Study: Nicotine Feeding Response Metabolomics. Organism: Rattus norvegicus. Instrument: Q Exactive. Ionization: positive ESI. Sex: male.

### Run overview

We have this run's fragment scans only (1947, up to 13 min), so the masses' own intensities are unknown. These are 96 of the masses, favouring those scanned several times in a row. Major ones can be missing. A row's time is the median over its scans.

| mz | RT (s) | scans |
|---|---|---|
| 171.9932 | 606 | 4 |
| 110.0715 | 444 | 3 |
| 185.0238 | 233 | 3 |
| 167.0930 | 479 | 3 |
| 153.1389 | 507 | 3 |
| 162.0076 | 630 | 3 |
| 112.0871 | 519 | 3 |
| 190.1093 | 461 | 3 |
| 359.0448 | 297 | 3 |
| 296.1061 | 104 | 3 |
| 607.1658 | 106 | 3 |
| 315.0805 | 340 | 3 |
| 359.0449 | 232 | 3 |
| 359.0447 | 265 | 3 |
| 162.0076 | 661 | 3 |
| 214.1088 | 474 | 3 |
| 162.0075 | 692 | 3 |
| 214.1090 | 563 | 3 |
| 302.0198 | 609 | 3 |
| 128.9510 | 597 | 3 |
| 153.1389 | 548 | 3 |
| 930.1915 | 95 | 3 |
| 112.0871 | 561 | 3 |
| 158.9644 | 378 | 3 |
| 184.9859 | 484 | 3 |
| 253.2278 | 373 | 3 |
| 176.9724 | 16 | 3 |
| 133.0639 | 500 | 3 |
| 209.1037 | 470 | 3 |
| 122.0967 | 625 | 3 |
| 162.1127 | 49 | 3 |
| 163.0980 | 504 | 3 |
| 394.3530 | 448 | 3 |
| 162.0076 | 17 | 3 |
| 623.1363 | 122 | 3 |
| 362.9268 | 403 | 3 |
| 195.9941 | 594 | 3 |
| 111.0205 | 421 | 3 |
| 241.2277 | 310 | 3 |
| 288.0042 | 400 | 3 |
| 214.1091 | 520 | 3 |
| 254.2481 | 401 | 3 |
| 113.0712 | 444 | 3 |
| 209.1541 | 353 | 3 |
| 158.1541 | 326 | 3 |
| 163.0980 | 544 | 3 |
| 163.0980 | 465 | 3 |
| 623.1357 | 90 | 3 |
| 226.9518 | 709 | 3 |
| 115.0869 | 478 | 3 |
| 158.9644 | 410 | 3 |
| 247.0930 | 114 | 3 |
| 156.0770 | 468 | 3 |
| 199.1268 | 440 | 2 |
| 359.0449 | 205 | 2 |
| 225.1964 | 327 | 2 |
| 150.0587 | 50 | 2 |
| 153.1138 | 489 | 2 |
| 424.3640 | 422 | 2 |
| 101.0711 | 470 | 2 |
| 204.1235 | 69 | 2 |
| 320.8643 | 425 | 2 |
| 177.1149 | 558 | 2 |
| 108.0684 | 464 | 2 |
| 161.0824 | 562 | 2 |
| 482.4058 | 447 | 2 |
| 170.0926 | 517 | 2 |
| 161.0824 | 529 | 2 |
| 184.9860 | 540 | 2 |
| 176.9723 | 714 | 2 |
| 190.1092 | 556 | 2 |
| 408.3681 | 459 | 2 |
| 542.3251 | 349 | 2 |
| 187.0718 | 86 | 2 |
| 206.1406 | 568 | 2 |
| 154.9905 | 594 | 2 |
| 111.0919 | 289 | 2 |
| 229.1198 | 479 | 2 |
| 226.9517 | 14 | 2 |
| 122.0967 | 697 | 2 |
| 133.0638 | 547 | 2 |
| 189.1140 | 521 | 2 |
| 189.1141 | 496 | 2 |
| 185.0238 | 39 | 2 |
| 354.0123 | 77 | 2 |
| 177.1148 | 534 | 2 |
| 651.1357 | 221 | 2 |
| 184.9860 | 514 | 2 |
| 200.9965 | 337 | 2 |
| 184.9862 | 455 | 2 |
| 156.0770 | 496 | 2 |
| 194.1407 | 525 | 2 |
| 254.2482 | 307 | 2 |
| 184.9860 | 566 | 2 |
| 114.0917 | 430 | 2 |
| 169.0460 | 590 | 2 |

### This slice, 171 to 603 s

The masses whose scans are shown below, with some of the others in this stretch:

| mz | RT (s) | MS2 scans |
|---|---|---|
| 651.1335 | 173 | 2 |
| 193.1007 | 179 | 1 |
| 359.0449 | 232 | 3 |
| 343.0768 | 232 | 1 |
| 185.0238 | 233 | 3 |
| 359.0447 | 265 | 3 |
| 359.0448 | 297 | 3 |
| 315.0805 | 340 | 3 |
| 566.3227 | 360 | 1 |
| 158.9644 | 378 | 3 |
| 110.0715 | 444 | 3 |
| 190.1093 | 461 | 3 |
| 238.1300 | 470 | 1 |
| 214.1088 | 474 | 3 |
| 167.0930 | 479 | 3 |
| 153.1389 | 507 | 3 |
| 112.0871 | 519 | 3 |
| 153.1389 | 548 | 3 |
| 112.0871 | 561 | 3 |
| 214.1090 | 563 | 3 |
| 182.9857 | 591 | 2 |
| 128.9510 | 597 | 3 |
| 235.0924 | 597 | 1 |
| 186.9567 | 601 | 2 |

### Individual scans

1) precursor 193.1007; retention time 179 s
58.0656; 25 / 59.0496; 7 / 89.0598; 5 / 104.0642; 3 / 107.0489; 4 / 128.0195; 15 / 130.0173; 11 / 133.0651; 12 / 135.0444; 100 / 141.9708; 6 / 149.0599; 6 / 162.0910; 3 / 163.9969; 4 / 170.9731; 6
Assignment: Small ions: 59.0496 C3H7O+, 58.0656 C3H8N+.

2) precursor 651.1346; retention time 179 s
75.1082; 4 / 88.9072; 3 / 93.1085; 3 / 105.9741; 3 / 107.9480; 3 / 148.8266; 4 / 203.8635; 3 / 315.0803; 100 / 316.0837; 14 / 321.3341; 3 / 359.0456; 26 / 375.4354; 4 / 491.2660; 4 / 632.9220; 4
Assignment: Formula candidates: C32H27O15+, score 0.22.

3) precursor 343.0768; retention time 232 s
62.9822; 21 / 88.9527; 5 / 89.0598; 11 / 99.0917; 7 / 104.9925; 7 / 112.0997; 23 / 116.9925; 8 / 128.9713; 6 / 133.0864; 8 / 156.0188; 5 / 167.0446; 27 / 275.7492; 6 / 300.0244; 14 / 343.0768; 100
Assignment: Neutral losses: C6H8O6 to 167.0446. Small ions: 133.0864 C6H13O3+, 99.0917 C5H11N2+, 89.0598 C4H9O2+. Commonly read as 133.0864 (polyethylene glycol unit), 89.0598 (polyethylene glycol unit), though other structures fit.

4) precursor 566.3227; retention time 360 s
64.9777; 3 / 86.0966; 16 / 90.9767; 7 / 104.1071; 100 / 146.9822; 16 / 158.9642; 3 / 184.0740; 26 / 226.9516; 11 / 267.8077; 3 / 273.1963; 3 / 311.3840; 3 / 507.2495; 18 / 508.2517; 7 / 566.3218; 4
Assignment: C28H50NNaO7P+; most likely C28H50NO7P as [M+Na]+. No structure assigned.
Peak formulas, by exact mass: 86.0966 C5H12N+ | 104.1071 C5H14NO+ | 146.9822 C2H5NaO4P+ | 507.2495 C25H41NaO7P+ loss of C3H9N | 566.3218 C28H50NNaO7P+ (precursor)

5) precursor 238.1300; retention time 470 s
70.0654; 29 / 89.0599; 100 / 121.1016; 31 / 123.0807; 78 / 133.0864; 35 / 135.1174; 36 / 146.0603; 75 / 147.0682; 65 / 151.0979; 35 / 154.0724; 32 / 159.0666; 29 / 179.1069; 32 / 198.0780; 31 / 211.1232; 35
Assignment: Tentative composition C10H16N5O2+. Another ion of the same compound would help confirm this.
Peak formulas, by exact mass: 70.0654 C4H8N+ | 151.0979 C7H11N4+ loss of C3H5NO2 | 154.0724 C5H8N5O+ loss of C5H8O | 159.0666 C8H7N4+

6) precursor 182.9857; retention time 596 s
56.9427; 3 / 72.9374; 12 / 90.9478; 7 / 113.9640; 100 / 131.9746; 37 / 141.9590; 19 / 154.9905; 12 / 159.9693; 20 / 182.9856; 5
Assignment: Reads as inorganic or metal-containing ion.

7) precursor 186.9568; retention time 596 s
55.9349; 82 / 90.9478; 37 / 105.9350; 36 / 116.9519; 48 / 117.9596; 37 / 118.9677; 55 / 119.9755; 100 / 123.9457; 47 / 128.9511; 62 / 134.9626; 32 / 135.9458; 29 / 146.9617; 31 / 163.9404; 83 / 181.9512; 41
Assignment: Reads as inorganic or metal-containing ion.

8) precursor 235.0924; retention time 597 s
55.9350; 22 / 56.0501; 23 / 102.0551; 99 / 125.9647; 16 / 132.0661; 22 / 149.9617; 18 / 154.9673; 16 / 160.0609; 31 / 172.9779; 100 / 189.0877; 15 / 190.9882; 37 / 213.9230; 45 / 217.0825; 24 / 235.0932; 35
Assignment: The ion is C8H15N2O6+. Much of the strong signal is not assigned to this ion.

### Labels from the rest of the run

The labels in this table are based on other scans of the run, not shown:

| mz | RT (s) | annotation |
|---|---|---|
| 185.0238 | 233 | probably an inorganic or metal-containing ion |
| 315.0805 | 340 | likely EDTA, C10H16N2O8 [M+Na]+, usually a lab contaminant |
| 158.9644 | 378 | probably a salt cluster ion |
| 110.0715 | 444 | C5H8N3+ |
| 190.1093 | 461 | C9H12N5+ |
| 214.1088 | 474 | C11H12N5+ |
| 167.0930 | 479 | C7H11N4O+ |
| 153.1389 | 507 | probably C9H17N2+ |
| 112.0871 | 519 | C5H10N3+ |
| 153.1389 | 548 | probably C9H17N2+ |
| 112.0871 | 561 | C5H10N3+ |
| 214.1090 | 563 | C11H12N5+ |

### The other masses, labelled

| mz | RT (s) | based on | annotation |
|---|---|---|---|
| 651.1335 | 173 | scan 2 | not assigned |
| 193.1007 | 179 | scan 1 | not assigned |
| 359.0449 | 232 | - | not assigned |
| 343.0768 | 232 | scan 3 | not assigned |
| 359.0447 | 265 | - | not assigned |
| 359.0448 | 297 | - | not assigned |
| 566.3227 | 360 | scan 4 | probably C28H50NO7P [M+Na]+ |
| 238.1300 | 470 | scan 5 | tentatively C10H16N5O2+ |
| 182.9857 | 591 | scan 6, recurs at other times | probably an inorganic or metal-containing ion (perhaps background, or a peak's tail) |
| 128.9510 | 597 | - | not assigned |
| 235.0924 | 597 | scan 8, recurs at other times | probably C8H15N2O6+ (the spectrum may be mixed) (perhaps background, or a peak's tail) |
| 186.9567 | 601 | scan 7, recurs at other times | probably an inorganic or metal-containing ion (perhaps background, or a peak's tail) |